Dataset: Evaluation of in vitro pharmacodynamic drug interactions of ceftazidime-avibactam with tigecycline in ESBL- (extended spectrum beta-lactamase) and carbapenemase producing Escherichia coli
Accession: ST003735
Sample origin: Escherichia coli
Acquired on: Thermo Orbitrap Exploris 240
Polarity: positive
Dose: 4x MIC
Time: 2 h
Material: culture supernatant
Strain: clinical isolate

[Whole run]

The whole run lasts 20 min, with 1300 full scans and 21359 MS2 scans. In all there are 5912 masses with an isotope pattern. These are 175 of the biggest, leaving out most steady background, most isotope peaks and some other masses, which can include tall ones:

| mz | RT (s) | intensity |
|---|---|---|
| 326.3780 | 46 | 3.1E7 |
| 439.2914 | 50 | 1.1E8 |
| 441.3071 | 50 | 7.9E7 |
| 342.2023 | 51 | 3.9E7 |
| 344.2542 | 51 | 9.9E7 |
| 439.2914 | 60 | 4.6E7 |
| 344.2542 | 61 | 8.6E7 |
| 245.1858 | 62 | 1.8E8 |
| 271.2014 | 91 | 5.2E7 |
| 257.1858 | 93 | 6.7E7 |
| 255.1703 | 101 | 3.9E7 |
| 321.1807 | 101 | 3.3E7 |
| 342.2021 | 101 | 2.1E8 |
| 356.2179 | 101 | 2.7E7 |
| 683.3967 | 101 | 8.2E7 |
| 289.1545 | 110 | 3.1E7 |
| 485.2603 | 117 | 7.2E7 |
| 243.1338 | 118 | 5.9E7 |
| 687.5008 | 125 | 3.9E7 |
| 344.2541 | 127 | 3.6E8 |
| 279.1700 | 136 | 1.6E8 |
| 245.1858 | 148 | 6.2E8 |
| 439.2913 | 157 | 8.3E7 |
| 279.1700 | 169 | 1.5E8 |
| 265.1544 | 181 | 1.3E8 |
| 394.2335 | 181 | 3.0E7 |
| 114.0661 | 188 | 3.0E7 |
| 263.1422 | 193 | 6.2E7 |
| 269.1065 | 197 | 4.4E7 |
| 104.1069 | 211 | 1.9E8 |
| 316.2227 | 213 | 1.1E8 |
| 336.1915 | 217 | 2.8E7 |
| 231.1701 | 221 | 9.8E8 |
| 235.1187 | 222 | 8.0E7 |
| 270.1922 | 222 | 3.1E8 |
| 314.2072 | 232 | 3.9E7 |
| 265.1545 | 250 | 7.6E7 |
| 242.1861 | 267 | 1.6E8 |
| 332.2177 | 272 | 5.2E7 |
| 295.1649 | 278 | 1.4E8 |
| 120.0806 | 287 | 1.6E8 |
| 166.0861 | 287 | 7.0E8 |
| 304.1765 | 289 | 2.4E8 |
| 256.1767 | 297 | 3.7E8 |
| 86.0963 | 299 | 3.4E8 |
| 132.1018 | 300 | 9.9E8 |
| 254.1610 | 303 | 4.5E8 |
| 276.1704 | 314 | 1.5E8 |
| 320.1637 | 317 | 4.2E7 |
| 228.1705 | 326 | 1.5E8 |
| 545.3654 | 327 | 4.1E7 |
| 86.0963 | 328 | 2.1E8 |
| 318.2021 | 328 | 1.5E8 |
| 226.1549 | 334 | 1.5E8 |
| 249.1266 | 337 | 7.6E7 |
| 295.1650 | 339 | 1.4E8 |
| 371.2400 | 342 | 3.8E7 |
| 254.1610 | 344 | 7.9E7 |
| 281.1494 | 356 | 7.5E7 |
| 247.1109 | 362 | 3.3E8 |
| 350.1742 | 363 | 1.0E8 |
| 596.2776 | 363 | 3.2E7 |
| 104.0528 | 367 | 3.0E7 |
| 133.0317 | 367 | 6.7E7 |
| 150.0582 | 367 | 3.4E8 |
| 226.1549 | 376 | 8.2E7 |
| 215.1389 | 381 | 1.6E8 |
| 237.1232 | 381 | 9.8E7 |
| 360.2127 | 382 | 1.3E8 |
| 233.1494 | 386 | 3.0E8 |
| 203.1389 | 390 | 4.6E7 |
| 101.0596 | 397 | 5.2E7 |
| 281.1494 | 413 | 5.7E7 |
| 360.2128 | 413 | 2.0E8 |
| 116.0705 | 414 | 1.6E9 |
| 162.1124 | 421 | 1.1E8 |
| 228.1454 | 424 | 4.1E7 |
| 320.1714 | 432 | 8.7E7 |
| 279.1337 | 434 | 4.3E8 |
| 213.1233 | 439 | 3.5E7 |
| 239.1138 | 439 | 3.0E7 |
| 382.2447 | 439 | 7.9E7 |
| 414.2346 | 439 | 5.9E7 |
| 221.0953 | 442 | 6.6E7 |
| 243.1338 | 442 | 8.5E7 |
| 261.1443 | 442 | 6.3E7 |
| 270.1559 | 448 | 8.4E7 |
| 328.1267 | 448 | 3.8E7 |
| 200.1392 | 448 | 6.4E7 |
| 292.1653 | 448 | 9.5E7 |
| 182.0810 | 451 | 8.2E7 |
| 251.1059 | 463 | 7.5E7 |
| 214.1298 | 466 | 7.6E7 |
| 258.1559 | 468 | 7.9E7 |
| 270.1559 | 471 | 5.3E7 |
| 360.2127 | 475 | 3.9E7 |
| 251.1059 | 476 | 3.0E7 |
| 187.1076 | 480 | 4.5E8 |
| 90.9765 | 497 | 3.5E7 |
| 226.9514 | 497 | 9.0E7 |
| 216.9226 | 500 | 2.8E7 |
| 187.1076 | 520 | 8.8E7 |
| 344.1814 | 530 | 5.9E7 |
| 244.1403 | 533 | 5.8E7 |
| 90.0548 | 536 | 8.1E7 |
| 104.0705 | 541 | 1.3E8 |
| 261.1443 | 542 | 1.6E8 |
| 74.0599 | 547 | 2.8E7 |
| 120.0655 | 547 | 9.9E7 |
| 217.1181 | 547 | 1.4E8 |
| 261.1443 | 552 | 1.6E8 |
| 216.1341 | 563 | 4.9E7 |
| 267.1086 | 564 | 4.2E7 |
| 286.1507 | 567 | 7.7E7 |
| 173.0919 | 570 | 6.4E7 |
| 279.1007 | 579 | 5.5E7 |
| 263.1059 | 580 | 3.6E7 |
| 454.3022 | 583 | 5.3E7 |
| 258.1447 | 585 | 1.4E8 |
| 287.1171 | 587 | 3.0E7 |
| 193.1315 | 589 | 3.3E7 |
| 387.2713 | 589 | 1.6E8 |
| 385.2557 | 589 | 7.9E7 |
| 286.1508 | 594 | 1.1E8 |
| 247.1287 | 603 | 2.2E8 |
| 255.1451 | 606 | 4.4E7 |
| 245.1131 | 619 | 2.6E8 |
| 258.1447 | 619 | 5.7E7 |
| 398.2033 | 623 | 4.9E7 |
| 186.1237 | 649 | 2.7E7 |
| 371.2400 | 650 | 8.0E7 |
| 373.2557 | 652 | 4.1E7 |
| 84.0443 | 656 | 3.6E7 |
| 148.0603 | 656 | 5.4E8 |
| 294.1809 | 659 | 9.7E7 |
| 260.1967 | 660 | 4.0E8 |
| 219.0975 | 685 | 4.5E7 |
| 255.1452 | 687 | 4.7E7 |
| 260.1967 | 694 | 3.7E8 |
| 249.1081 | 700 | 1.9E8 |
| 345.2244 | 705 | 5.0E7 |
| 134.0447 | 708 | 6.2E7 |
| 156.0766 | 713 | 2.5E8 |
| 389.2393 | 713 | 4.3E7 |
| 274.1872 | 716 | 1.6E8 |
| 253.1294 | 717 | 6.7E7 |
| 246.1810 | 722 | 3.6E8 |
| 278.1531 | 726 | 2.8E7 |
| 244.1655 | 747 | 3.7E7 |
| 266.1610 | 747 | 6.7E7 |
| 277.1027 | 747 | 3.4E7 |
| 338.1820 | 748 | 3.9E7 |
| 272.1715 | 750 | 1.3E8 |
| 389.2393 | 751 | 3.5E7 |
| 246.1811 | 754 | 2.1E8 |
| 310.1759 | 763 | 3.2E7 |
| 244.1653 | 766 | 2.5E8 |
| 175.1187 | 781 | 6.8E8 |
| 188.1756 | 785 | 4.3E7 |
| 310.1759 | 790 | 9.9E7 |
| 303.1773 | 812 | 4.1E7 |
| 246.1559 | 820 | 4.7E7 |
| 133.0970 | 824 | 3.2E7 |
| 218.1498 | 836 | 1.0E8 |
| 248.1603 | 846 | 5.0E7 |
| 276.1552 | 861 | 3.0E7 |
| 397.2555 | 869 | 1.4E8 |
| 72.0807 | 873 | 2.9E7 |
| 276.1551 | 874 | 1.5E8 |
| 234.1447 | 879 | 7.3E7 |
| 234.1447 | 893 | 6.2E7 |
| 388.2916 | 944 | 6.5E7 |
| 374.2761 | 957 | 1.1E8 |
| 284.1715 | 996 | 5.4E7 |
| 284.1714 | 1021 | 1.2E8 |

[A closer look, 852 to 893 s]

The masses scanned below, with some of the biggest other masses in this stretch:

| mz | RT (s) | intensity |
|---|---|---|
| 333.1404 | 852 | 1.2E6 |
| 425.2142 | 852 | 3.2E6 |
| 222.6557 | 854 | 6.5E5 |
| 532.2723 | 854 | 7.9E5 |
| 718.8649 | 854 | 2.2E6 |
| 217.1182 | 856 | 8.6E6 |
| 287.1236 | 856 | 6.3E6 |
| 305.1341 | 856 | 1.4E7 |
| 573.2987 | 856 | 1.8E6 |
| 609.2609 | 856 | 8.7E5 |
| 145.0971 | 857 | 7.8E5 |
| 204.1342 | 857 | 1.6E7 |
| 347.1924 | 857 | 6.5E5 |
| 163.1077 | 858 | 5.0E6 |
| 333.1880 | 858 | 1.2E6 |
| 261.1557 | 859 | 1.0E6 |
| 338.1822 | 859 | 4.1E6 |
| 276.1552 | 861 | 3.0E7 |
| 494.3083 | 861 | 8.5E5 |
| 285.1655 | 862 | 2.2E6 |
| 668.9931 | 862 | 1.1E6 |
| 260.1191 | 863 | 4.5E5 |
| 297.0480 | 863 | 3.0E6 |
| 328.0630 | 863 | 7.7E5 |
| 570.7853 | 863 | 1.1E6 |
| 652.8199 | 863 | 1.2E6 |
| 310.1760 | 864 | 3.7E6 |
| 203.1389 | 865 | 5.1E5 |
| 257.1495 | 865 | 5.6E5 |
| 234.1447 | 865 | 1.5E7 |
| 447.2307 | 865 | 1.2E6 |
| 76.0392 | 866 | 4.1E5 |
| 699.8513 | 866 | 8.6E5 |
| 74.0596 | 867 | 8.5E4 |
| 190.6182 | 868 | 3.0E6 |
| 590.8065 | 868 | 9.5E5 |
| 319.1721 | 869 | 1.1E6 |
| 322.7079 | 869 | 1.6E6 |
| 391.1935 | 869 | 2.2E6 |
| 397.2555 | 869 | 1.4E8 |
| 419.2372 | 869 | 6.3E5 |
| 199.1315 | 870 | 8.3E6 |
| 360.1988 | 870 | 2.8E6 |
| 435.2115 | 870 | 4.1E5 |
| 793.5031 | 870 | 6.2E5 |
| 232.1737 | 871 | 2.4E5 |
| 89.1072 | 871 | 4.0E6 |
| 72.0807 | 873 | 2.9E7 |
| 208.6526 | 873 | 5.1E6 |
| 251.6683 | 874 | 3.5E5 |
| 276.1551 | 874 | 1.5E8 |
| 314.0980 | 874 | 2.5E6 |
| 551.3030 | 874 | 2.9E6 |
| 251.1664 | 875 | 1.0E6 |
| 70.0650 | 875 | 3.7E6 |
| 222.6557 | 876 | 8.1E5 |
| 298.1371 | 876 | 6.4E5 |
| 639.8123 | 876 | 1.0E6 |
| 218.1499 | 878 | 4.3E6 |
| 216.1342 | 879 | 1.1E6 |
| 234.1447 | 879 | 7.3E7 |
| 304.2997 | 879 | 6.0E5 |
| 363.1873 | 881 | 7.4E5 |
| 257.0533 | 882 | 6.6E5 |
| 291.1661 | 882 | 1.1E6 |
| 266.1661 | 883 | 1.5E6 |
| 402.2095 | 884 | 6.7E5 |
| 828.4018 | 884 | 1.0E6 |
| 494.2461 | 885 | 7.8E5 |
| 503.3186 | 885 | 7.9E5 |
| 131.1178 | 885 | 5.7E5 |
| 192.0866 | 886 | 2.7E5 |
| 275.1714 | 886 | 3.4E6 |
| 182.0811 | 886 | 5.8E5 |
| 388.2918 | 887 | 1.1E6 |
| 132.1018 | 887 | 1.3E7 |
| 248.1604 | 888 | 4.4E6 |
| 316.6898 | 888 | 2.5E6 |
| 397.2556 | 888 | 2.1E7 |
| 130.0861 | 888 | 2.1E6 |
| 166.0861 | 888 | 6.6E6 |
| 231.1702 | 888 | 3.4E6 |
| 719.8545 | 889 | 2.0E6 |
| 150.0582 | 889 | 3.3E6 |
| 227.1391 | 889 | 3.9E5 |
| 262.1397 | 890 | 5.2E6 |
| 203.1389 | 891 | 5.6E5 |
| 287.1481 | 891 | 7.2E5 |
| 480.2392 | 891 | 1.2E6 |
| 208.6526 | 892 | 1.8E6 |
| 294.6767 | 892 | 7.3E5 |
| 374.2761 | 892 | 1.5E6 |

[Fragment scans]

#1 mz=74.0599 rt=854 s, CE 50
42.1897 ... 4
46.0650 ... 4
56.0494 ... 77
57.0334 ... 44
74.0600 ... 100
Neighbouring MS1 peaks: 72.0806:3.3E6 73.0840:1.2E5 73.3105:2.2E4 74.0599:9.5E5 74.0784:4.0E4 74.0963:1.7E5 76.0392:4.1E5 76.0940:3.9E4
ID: Ion formula C3H8NO+; adduct and structure open. May be an in-source fragment. Estimated probability 1.00.
Peak assignments:
- 46.0650 C2H8N+ loss of CO
- 56.0494 C3H6N+ loss of H2O
- 57.0334 C3H5O+ loss of NH3
- 74.0600 C3H8NO+ (precursor)

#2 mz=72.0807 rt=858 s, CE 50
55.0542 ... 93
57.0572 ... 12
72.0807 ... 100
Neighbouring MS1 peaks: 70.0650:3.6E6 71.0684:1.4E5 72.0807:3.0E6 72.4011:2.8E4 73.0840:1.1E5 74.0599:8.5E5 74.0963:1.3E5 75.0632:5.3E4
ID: Ion formula C4H10N+; adduct and structure open. May be an in-source fragment. Estimated probability 1.00.
Peak assignments:
- 55.0542 C4H7+ loss of NH3
- 72.0807 C4H10N+ (precursor)

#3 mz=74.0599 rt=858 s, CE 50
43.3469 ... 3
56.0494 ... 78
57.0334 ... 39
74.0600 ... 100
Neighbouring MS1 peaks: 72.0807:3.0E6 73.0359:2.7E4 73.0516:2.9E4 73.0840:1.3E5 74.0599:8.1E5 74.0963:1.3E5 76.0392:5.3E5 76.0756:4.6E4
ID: Ion formula C3H8NO+; adduct and structure open. May be an in-source fragment. Estimated probability 1.00.
Peak assignments:
- 56.0494 C3H6N+ loss of H2O
- 57.0334 C3H5O+ loss of NH3
- 74.0600 C3H8NO+ (precursor)

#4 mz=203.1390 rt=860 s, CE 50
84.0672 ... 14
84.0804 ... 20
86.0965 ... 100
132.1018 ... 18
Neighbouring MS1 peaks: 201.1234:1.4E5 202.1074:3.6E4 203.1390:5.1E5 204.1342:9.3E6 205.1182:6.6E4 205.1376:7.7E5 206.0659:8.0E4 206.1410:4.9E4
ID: Ion C9H19N2O3+, likely [M+H]+ of C9H18N2O3; structure open. Estimated probability 0.86.
Peak assignments:
- 84.0804 C5H10N+ loss of C4H9NO3
- 86.0965 C5H12N+ loss of C4H7NO3
- 132.1018 C6H14NO2+ loss of C3H5NO

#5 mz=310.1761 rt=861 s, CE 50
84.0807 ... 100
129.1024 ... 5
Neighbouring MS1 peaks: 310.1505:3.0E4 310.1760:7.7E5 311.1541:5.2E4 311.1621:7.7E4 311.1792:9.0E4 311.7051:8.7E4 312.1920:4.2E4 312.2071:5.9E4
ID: Tentatively H-Lys-Tyr-OH, NCCCCC(N)C(=O)NC(Cc1ccc(O)cc1)C(=O)O or a related isomer (C15H23N3O4, [M+H]+). Estimated probability 0.52.
Chance of each structure for C15H23N3O4 [M+H]+:
- H-Lys-Tyr-OH, NCCCCC(N)C(=O)NC(Cc1ccc(O)cc1)C(=O)O, p=29%
- tyrosyllysine, NCCCCC(NC(=O)C(N)Cc1ccc(O)cc1)C(=O)O, p=7%
- something else, p=64%
Peak assignments:
- 84.0807 C5H10N+
- 129.1024 C6H13N2O+ loss of C9H11NO3

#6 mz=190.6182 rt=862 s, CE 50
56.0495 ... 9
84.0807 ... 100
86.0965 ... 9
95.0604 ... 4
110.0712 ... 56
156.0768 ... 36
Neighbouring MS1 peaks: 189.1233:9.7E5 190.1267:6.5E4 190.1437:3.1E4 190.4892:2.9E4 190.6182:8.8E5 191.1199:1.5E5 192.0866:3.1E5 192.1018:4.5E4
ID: No confident formula. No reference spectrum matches.

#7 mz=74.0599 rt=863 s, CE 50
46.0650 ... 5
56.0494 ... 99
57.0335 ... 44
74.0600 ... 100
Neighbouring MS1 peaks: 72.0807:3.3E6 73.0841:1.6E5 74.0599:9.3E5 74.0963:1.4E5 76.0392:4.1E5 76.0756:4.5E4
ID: Ion C3H8NO+, likely [M+H]+ of C3H7NO; structure open. Estimated probability 0.89.
Chance of each structure for C3H7NO [M+H]+:
- Aminoacetone, CC(=O)CN, p=39%
- Propanamide, CCC(N)=O, p=9%
- 2-aminoprop-2-en-1-ol, C=C(N)CO, p=3%
- something else, p=49%
Peak assignments:
- 46.0650 C2H8N+ loss of CO
- 56.0494 C3H6N+ loss of H2O
- 57.0335 C3H5O+ loss of NH3
- 74.0600 C3H8NO+ (precursor)

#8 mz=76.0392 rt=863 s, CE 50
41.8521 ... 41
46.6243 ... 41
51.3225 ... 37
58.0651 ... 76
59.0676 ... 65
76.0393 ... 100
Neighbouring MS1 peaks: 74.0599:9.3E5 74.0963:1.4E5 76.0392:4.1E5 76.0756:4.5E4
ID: Ion formula probably C2H6NO2+. Much of the strong signal is not assigned to this ion.

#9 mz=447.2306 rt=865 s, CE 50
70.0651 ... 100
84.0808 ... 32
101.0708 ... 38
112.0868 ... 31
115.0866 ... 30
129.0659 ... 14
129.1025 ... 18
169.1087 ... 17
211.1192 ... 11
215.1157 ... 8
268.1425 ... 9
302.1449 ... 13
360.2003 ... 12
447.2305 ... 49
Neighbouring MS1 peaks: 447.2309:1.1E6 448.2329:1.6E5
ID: Ion C16H31N8O7+, likely [M+H]+ of C16H30N8O7; structure open. Estimated probability 0.83.
Peak assignments:
- 70.0651 C4H8N+
- 84.0808 C5H10N+
- 101.0708 C4H9N2O+
- 112.0868 C5H10N3+
- 115.0866 C5H11N2O+
- 129.0659 C5H9N2O2+
- 129.1025 C6H13N2O+
- 169.1087 C7H13N4O+
- 211.1192 C9H15N4O2+
- 302.1449 C11H20N5O5+ loss of C5H11N3O2
- 447.2305 C16H31N8O7+ (precursor)

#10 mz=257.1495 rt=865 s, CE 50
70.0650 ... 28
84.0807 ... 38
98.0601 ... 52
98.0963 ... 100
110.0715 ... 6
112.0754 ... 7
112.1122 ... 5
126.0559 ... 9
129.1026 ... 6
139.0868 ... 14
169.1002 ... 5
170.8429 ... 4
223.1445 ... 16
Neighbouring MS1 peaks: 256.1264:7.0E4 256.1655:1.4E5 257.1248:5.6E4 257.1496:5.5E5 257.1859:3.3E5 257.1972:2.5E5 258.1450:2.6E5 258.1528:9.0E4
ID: Ion C12H21N2O4+, likely [M+H]+ of C12H20N2O4; structure open. Estimated probability 0.74. The spectrum may be mixed.
Chance of each structure for C12H20N2O4 [M+H]+:
- CCC(C)C(NC(=O)CN1CCCC1=O)C(=O)O, p=10%
- CC(C)CC(NC(=O)C1CCCN1C=O)C(=O)O (in silico), p=6%
- CCC(C)C(NC(=O)C1CCCN1C=O)C(=O)O (in silico), p=5%
- CC(C)CC(NC(=O)CN1CCCC1=O)C(=O)O, p=3%
- something else, p=76%
Peak assignments:
- 70.0650 C4H8N+ loss of C8H13NO4
- 84.0807 C5H10N+ loss of C7H11NO4
- 98.0601 C5H8NO+ loss of C7H13NO3
- 98.0963 C6H12N+ loss of C6H9NO4
- 112.0754 C6H10NO+ loss of C6H11NO3
- 112.1122 C7H14N+ loss of C5H7NO4
- 126.0559 C6H8NO2+ loss of C6H13NO2
- 129.1026 C6H13N2O+ loss of C6H8O3
- 139.0868 C7H11N2O+ loss of C5H10O3

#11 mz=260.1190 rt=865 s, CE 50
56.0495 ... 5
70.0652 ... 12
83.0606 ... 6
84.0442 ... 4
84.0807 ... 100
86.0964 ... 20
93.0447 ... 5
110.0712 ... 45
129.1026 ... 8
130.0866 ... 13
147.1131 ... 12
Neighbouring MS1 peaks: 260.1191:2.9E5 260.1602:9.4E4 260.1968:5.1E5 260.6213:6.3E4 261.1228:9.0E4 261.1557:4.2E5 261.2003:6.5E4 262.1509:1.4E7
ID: By mass alone: 147.1131 C6H15N2O2+, 129.1026 C6H13N2O+, 110.0712 C5H8N3+, 83.0606 C4H7N2+, 70.0652 C4H8N+. No confident formula. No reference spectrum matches. The spectrum may be mixed.

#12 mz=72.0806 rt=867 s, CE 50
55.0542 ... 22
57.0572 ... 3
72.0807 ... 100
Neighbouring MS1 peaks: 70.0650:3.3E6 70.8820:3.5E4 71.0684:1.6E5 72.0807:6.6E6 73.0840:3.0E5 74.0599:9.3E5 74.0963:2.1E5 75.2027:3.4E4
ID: Ion formula C4H10N+; adduct and structure open. May be an in-source fragment. Estimated probability 1.00.
Peak assignments:
- 55.0542 C4H7+ loss of NH3
- 72.0807 C4H10N+ (precursor)

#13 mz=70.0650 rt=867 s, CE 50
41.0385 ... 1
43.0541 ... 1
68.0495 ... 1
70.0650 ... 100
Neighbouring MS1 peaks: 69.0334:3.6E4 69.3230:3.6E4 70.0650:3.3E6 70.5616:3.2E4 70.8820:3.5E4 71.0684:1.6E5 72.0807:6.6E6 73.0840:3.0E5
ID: Ion formula C4H8N+; adduct and structure open. May be an in-source fragment. Estimated probability 0.99.
Peak assignments:
- 41.0385 C3H5+ loss of CH3N
- 43.0541 C3H7+ loss of HCN
- 70.0650 C4H8N+ (precursor)

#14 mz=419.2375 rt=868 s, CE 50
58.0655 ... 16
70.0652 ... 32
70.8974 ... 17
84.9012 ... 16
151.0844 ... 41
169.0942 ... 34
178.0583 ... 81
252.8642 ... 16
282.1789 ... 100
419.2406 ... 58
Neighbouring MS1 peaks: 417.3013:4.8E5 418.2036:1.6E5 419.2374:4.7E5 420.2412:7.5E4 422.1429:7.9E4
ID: By mass alone: 70.0652 C4H8N+, 58.0655 C3H8N+. No confident formula. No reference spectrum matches.

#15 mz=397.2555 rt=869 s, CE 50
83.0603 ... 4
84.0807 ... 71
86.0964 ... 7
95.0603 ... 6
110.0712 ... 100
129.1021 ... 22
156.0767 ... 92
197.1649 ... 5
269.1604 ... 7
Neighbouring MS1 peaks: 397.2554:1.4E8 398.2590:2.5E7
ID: Tentatively CC(C)CC(NC(=O)C(Cc1cnc[nH]1)NC(=O)C(N)CCCCN)C(=O)O or a related isomer (C18H32N6O4, [M+H]+). Estimated probability 0.53.
Peak assignments:
- 83.0603 C4H7N2+
- 84.0807 C5H10N+
- 86.0964 C5H12N+
- 95.0603 C5H7N2+
- 110.0712 C5H8N3+
- 129.1021 C6H13N2O+
- 156.0767 C6H10N3O2+
- 197.1649 C11H21N2O+
- 269.1604 C12H21N4O3+ loss of C6H12N2O

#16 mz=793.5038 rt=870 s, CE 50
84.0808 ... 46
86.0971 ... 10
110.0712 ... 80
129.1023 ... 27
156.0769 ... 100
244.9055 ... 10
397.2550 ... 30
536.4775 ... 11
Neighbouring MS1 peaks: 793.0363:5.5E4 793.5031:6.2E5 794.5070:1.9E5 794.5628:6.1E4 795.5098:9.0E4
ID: Elutes with scan 15, and the two masses fit one molecule, C18H32N6O4, as [M+H]+ there and [2M+H]+ here. That would make the ion C36H65N12O8+.
Peak assignments:
- 84.0808 C5H10N+
- 86.0971 C5H12N+
- 110.0712 C5H8N3+
- 129.1023 C6H13N2O+
- 156.0769 C6H10N3O2+

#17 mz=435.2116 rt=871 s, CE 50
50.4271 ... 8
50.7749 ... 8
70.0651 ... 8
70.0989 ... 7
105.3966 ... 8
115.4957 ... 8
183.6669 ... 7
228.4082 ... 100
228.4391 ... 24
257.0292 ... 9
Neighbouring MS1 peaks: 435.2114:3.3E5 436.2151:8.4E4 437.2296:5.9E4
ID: Appears at about the same time as scan 15, and the two masses fit one molecule, C18H32N6O4, as [M+H]+ there and [M+K]+ here. The ion is then C18H32KN6O4+.

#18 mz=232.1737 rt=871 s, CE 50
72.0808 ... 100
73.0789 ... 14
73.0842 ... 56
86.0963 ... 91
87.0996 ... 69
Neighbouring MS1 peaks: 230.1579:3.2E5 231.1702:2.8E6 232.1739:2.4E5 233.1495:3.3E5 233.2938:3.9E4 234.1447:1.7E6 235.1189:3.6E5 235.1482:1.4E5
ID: Tentatively ValylIsoleucine, CCC(C)C(NC(=O)C(N)C(C)C)C(=O)O or a related isomer (C11H22N2O3, [M+H]+). What was isolated is the M+1 isotope of that ion. Estimated probability 0.51.

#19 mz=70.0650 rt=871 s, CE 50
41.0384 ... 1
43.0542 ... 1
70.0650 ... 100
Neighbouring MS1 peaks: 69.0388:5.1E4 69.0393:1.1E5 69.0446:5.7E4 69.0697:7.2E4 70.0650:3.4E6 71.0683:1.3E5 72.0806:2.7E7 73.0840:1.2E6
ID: Ion formula C4H8N+; adduct and structure open. Estimated probability 0.98.
Peak assignments:
- 41.0384 C3H5+ loss of CH3N
- 43.0542 C3H7+ loss of HCN
- 70.0650 C4H8N+ (precursor)

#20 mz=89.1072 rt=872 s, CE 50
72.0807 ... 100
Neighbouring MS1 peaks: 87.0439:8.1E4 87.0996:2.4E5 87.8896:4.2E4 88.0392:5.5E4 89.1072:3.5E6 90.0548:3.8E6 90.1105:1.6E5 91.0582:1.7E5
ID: [M+H]+ of C4H12N2; best candidate, uncertain: Putrescine, NCCCCN. Estimated probability 0.66.
Chance of each structure for C4H12N2 [M+H]+:
- Putrescine, NCCCCN, p=66%
- N-Ethylethylenediamine, CCNCCN, p=11%
- something else, p=23%
Peak assignments:
- 72.0807 C4H10N+ loss of NH3

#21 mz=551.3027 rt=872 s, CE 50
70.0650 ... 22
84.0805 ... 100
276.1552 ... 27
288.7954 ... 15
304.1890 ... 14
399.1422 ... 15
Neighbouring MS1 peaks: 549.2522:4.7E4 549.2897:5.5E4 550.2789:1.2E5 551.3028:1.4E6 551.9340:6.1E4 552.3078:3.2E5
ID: Ion C22H43N6O10+, likely [2M+H]+ of C11H21N3O5; structure open. This ion alone may not settle the call. Estimated probability 0.72.
Peak assignments:
- 70.0650 C4H8N+
- 84.0805 C5H10N+
- 276.1552 C11H22N3O5+

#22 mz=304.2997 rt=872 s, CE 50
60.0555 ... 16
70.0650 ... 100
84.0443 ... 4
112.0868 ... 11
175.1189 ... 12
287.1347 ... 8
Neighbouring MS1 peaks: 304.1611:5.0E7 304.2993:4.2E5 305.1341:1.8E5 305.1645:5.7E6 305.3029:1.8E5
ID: Tentatively Benzododecinium, CCCCCCCCCCCC[N+](C)(C)Cc1ccccc1 or a related isomer (C21H38N, [M]+). Estimated probability 0.68. The spectrum may be mixed.
Peak assignments:
- 70.0650 C4H8N+

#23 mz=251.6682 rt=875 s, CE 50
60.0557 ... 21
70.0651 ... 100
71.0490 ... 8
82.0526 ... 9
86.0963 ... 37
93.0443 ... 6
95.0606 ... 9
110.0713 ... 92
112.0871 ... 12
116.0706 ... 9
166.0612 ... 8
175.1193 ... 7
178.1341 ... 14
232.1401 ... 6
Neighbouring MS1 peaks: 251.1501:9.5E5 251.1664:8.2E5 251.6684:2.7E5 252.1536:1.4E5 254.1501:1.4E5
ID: No confident formula. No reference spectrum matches.

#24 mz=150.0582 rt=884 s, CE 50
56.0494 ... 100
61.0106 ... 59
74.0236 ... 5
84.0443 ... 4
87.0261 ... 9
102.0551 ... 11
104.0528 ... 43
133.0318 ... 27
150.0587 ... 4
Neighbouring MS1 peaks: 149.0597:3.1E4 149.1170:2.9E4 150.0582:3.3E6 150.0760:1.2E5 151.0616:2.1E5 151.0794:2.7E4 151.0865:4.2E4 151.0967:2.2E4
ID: [M+H]+, C5H11NO2S, NC(CCSC)C(=O)O, Methionine [level 2].
Peak assignments:
- 56.0494 C3H6N+ loss of C2H6O2S
- 61.0106 C2H5S+ loss of C3H7NO2
- 74.0236 C2H4NO2+ loss of C3H8S
- 84.0443 C4H6NO+
- 87.0261 C4H7S+ loss of CH5NO2
- 102.0551 C4H8NO2+ loss of CH4S
- 104.0528 C4H10NS+ loss of CH2O2
- 133.0318 C5H9O2S+ loss of NH3
- 150.0587 C5H12NO2S+ (precursor)

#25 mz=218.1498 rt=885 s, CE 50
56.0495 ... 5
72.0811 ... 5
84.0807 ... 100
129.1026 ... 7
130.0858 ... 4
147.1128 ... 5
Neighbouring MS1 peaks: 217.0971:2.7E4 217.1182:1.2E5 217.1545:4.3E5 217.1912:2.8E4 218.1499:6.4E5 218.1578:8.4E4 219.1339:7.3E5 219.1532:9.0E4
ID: Ion formula C9H20N3O3+; adduct and structure open. Estimated probability 1.00. Likely class: Carboxylic acids and derivatives.
Peak assignments:
- 56.0495 C3H6N+ loss of C6H14N2O3
- 72.0811 C4H10N+ loss of C5H10N2O3
- 84.0807 C5H10N+ loss of C4H10N2O3
- 129.1026 C6H13N2O+ loss of C3H7NO2
- 130.0858 C6H12NO2+ loss of C3H8N2O
- 147.1128 C6H15N2O2+ loss of C3H5NO

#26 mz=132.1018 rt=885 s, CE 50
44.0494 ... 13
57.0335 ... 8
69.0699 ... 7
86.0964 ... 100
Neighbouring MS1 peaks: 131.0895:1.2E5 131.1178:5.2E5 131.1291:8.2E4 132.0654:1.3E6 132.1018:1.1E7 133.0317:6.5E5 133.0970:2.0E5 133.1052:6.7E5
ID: C6H13NO2, [M+H]+: Leucine or an isomer (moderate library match). C(C)(C)CC(N)C(=O)O Could also be Norleucine (CCCCC(N)C(=O)O).
Peak assignments:
- 44.0494 C2H6N+ loss of C4H8O2
- 69.0699 C5H9+ loss of CH5NO2
- 86.0964 C5H12N+ loss of CH2O2

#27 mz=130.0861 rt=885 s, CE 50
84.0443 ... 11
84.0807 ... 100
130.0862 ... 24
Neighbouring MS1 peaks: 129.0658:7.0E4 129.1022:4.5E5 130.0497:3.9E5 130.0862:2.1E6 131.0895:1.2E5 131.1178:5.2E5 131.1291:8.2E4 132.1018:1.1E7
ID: Ion formula C6H12NO2+; adduct and structure open. May be an in-source fragment. Estimated probability 1.00.
Peak assignments:
- 84.0443 C4H6NO+ loss of C2H6O
- 84.0807 C5H10N+ loss of CH2O2
- 130.0862 C6H12NO2+ (precursor)

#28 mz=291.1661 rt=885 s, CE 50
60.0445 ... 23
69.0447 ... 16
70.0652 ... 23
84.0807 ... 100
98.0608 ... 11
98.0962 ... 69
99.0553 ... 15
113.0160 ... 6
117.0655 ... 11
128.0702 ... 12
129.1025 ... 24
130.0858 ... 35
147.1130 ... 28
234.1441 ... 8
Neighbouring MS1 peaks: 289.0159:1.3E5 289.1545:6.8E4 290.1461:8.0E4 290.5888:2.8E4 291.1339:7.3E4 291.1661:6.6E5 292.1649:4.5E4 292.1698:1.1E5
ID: Ion C11H23N4O5+, likely [M+H]+ of C11H22N4O5; structure open. Estimated probability 1.00.
Chance of each structure for C11H22N4O5 [M+H]+:
- glycylseryllysine, NCCCCC(NC(=O)C(CO)NC(=O)CN)C(=O)O, p=48%
- something else, p=52%
Peak assignments:
- 60.0445 C2H6NO+
- 69.0447 C3H5N2+
- 70.0652 C4H8N+
- 84.0807 C5H10N+
- 98.0608 C5H8NO+ loss of C6H15N3O4
- 98.0962 C6H12N+ loss of C5H11N3O5
- 99.0553 C4H7N2O+ loss of C7H16N2O4
- 117.0655 C4H9N2O2+ loss of C7H14N2O3
- 128.0702 C6H10NO2+ loss of C5H13N3O3
- 129.1025 C6H13N2O+ loss of C5H10N2O4
- 130.0858 C6H12NO2+ loss of C5H11N3O3
- 147.1130 C6H15N2O2+ loss of C5H8N2O3
- 234.1441 C9H20N3O4+ loss of C2H3NO

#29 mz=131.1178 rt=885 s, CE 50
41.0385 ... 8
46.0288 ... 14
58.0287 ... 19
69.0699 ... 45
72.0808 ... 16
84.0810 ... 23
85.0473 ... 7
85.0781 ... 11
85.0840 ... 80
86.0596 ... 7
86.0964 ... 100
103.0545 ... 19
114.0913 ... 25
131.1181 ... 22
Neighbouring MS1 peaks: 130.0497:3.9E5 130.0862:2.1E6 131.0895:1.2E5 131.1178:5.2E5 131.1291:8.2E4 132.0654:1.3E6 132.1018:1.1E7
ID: Ion C6H15N2O+, likely [M+H]+ of C6H14N2O; structure open. Estimated probability 0.96.
Chance of each structure for C6H14N2O [M+H]+:
- N-(5-aminopentyl)formamide, NCCCCCNC=O, p=45%
- something else, p=55%
Peak assignments:
- 41.0385 C3H5+ loss of C3H10N2O
- 46.0288 CH4NO+ loss of C5H11N
- 58.0287 C2H4NO+ loss of C4H11N
- 69.0699 C5H9+ loss of CH6N2O
- 72.0808 C4H10N+ loss of C2H5NO
- 84.0810 C5H10N+ loss of CH5NO
- 86.0596 C4H8NO+ loss of C2H7N
- 86.0964 C5H12N+ loss of CH3NO
- 114.0913 C6H12NO+ loss of NH3
- 131.1181 C6H15N2O+ (precursor)

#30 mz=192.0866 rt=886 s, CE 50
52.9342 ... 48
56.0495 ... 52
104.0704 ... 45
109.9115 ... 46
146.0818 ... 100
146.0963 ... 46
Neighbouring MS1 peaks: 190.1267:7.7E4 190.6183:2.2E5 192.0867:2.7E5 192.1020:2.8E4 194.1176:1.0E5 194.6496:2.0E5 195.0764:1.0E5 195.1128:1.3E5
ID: Ion C7H14NO5+, likely [M+H]+ of C7H13NO5; structure open. Estimated probability 0.91.
Chance of each structure for C7H13NO5 [M+H]+:
- CC(NC(C(=O)O)C(C)O)C(=O)O, p=21%
- CC(CO)NC(CC(=O)O)C(=O)O, p=8%
- CCC(NC(CO)C(=O)O)C(=O)O, p=7%
- CC(CC(=O)O)NC(CO)C(=O)O, p=4%
- something else, p=60%
Peak assignments:
- 56.0495 C3H6N+ loss of C4H8O5
- 104.0704 C4H10NO2+ loss of C3H4O3
- 146.0818 C6H12NO3+ loss of CH2O2

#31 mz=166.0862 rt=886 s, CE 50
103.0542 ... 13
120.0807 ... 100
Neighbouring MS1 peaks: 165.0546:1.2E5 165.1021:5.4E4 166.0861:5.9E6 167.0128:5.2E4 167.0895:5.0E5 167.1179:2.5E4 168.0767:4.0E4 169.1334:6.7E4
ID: [M+H]+, C9H11NO2, NC(Cc1ccccc1)C(=O)O, Phenylalanine [level 2] Regioisomers cannot be ruled out by MS2.
Peak assignments:
- 103.0542 C8H7+ loss of CH5NO2
- 120.0807 C8H10N+ loss of CH2O2

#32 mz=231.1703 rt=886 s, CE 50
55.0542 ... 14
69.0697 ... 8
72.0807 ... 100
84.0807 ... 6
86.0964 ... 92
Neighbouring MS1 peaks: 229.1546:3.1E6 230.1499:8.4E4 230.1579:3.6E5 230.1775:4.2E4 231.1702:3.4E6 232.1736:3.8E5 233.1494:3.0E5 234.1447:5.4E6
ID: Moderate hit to ValylIsoleucine, NC(C(=O)NC(C(=O)O)C(C)CC)C(C)C; C11H22N2O3 as [M+H]+. The formula is firmer than the structure.
Peak assignments:
- 55.0542 C4H7+ loss of C7H16N2O3
- 72.0807 C4H10N+ loss of C7H13NO3
- 84.0807 C5H10N+ loss of C6H13NO3
- 86.0964 C5H12N+ loss of C6H11NO3

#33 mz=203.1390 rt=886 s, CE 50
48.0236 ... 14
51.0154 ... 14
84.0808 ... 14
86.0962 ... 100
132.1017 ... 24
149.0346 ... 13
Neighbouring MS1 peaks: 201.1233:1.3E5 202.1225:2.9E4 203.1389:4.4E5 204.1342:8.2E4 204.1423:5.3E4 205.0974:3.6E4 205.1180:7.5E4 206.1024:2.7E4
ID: Ion C9H19N2O3+, likely [M+H]+ of C9H18N2O3; structure open. Estimated probability 0.96. Likely class: Carboxylic acids and derivatives.
Chance of each structure for C9H18N2O3 [M+H]+:
- Ala-Leu, CC(C)CC(NC(=O)C(C)N)C(=O)O, p=38%
- Ala-Ile, CCC(C)C(NC(=O)C(C)N)C(=O)O, p=10%
- something else, p=52%
Peak assignments:
- 84.0808 C5H10N+ loss of C4H9NO3
- 86.0962 C5H12N+ loss of C4H7NO3
- 132.1017 C6H14NO2+ loss of C3H5NO

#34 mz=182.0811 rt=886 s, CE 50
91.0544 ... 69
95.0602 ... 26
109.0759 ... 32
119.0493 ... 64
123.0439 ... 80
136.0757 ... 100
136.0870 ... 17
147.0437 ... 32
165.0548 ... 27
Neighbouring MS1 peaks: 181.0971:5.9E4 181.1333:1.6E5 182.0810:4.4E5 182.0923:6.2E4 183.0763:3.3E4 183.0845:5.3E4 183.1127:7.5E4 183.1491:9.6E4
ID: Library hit: Tyrosine; C9H11NO3; [M+H]+; C(=O)(O)C(N)Cc1ccc(O)cc1.
Peak assignments:
- 91.0544 C7H7+ loss of C2H5NO3
- 119.0493 C8H7O+ loss of CH5NO2
- 123.0439 C7H7O2+ loss of C2H5NO
- 136.0757 C8H10NO+ loss of CH2O2
- 147.0437 C9H7O2+ loss of H2O + NH3
- 165.0548 C9H9O3+ loss of NH3

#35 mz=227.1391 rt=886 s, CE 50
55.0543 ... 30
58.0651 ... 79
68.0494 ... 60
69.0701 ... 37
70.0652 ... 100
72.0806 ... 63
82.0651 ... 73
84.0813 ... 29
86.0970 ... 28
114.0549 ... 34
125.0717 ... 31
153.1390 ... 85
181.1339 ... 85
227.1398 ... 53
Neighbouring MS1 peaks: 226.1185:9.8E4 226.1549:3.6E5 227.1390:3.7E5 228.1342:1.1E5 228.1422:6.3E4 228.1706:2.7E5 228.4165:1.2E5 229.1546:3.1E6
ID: Ion C11H19N2O3+, likely [M+H]+ of C11H18N2O3; structure open. Estimated probability 0.95. Likely class: Carboxylic acids and derivatives.
Chance of each structure for C11H18N2O3 [M+H]+:
- cyclo(L-Leu-L-4-Hyp), CC(C)CC1NC(=O)C2CC(O)CN2C1=O, p=12%
- CC(C)CC1NC(=O)C2C(O)CCN2C1=O, p=10%
- CCC(C)C1NC(=O)C2C(O)CCN2C1=O, p=7%
- CCC(C)C1NC(=O)C2CCC(O)N2C1=O, p=4%
- Staphyloamide A, CCC(C)C1NC(=O)C2(O)CCCN2C1=O, p=4%
- something else, p=63%
Peak assignments:
- 55.0543 C4H7+ loss of C7H12N2O3
- 58.0651 C3H8N+ loss of C8H11NO3
- 68.0494 C4H6N+ loss of C7H13NO3
- 69.0701 C5H9+ loss of C6H10N2O3
- 70.0652 C4H8N+ loss of C7H11NO3
- 72.0806 C4H10N+ loss of C7H9NO3
- 82.0651 C5H8N+ loss of C6H11NO3
- 84.0813 C5H10N+ loss of C6H9NO3
- 86.0970 C5H12N+ loss of C6H7NO3
- 114.0549 C5H8NO2+ loss of C6H11NO
- 125.0717 C6H9N2O+ loss of C5H10O2
- 153.1390 C9H17N2+ loss of C2H2O3
- 181.1339 C10H17N2O+ loss of CH2O2
- 227.1398 C11H19N2O3+ (precursor)

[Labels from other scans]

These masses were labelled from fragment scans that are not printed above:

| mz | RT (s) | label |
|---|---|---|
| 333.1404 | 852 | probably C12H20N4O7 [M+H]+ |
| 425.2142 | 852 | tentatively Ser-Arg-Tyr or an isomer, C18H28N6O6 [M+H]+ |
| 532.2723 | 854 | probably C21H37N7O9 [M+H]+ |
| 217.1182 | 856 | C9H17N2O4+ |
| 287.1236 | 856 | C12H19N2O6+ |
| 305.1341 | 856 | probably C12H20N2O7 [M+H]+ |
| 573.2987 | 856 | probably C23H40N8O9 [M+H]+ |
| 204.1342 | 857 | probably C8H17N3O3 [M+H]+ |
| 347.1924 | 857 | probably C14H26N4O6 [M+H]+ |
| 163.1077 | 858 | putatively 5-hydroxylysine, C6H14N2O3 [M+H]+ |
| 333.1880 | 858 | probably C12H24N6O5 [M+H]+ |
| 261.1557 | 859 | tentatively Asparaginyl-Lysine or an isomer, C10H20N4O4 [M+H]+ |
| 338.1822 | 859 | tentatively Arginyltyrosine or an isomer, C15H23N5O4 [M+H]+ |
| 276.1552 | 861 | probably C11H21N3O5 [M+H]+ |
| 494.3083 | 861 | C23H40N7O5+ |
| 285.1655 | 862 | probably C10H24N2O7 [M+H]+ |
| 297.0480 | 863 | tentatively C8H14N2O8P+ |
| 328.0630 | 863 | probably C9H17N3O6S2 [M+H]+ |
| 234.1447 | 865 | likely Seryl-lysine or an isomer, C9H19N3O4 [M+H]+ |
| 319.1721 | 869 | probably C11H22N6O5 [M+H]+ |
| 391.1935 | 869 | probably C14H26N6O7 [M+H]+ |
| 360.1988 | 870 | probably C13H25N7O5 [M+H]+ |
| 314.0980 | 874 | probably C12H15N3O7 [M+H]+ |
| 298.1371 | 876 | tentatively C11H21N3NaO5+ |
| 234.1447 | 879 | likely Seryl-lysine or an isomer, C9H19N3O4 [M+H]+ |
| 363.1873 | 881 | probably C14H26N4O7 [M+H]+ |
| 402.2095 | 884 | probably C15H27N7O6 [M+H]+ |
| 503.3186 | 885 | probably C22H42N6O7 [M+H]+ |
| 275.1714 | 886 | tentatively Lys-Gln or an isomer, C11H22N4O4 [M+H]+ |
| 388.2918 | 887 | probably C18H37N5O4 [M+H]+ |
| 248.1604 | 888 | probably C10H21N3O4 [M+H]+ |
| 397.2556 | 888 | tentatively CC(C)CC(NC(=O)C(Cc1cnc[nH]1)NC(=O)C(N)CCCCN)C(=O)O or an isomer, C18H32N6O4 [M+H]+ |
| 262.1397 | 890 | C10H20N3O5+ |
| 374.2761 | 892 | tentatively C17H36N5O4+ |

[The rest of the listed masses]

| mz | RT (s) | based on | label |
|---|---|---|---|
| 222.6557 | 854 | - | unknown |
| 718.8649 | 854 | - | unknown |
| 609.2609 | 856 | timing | probably [2M+H]+ of the molecule that gives 305.1341 (C12H20N2O7) |
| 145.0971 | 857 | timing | probably [M+H-H2O]+ of the molecule that gives 163.1077 (putatively 5-hydroxylysine) |
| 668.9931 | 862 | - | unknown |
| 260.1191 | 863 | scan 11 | unknown |
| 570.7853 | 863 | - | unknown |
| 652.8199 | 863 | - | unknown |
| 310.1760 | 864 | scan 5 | tentatively H-Lys-Tyr-OH or an isomer, C15H23N3O4 [M+H]+ |
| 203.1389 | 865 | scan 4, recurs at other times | probably C9H18N2O3 [M+H]+ (perhaps background, or a peak's tail) |
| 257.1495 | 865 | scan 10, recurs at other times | probably C12H20N2O4 [M+H]+ (the spectrum may be mixed) (perhaps background, or a peak's tail) |
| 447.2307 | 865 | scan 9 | probably C16H30N8O7 [M+H]+ |
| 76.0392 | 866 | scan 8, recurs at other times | tentatively C2H6NO2+ (the spectrum may be mixed) (perhaps background, or a peak's tail) |
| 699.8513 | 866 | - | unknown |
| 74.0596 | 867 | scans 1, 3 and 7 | probably C3H7NO [M+H]+ |
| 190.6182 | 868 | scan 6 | unknown |
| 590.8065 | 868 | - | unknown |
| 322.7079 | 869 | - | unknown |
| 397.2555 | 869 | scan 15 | tentatively CC(C)CC(NC(=O)C(Cc1cnc[nH]1)NC(=O)C(N)CCCCN)C(=O)O or an isomer, C18H32N6O4 [M+H]+ |
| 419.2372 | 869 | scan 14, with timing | probably [M+Na]+ of the molecule that gives 397.2555 (C18H32N6O4) |
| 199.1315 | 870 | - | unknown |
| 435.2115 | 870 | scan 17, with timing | probably [M+K]+ of the molecule that gives 397.2555 (C18H32N6O4) |
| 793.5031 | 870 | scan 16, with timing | probably [2M+H]+ of the molecule that gives 397.2555 (C18H32N6O4) |
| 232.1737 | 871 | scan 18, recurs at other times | perhaps an isotope peak of C11H23N2O3+ (perhaps background, or a peak's tail) |
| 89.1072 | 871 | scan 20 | tentatively Putrescine, C4H12N2 [M+H]+ |
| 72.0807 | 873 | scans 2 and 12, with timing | probably [M+H-NH3]+ of the molecule that gives 89.1072 (tentatively Putrescine) |
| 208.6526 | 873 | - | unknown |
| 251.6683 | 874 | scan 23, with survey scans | probably an isotope peak of 251.1664 |
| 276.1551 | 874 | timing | probably [M+H]+ of the molecule that gives 551.3030 (C11H21N3O5) |
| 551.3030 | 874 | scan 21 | probably C11H21N3O5 [2M+H]+ |
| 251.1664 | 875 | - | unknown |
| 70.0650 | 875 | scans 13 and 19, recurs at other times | C4H8N+ (perhaps background, or a peak's tail) |
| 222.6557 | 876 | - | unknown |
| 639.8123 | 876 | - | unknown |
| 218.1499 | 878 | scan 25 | C9H20N3O3+ |
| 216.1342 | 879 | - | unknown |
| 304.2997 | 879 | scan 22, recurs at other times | tentatively Benzododecinium or an isomer, C21H38N [M]+ (the spectrum may be mixed), usually a lab contaminant (perhaps background, or a peak's tail) |
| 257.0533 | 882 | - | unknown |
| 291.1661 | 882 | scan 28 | probably C11H22N4O5 [M+H]+ |
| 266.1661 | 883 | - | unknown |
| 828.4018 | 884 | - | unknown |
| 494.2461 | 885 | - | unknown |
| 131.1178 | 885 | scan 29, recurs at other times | probably C6H14N2O [M+H]+ (perhaps background, or a peak's tail) |
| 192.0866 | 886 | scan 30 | probably C7H13NO5 [M+H]+ |
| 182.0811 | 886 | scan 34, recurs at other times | putatively Tyrosine, C9H11NO3 [M+H]+ (perhaps background, or a peak's tail) |
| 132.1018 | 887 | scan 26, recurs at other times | tentatively Leucine or an isomer, C6H13NO2 [M+H]+ (perhaps background, or a peak's tail) |
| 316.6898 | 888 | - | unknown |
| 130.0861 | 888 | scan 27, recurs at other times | C6H12NO2+ (perhaps background, or a peak's tail) |
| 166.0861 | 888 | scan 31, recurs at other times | putatively Phenylalanine, C9H11NO2 [M+H]+ (perhaps background, or a peak's tail) |
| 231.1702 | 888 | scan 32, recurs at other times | tentatively ValylIsoleucine or an isomer, C11H22N2O3 [M+H]+ (perhaps background, or a peak's tail) |
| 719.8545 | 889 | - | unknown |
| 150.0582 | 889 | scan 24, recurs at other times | putatively Methionine, C5H11NO2S [M+H]+ (perhaps background, or a peak's tail) |
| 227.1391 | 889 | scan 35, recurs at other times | probably C11H18N2O3 [M+H]+ (perhaps background, or a peak's tail) |
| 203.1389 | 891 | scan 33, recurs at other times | probably C9H18N2O3 [M+H]+ (perhaps background, or a peak's tail) |
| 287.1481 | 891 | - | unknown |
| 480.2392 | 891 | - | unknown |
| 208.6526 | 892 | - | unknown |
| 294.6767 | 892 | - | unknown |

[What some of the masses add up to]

- At 856 s, 2 masses probably come from one molecule, C12H20N2O7: 305.1341 [M+H]+ and 609.2609 [2M+H]+.
- At 858 s, 2 masses probably come from one molecule, putatively 5-hydroxylysine (C6H14N2O3): 163.1077 [M+H]+ and 145.0971 [M+H-H2O]+.
- At 869 s, 4 masses probably come from one molecule, tentatively CC(C)CC(NC(=O)C(Cc1cnc[nH]1)NC(=O)C(N)CCCCN)C(=O)O or an isomer (C18H32N6O4): 397.2555 [M+H]+, 419.2372 [M+Na]+, 435.2115 [M+K]+ and 793.5031 [2M+H]+.
- At 871 s, 2 masses probably come from one molecule, tentatively Putrescine (C4H12N2): 89.1072 [M+H]+ and 72.0807 [M+H-NH3]+.
- At 874 s, 2 masses probably come from one molecule, C11H21N3O5: 551.3030 [2M+H]+ and 276.1551 [M+H]+.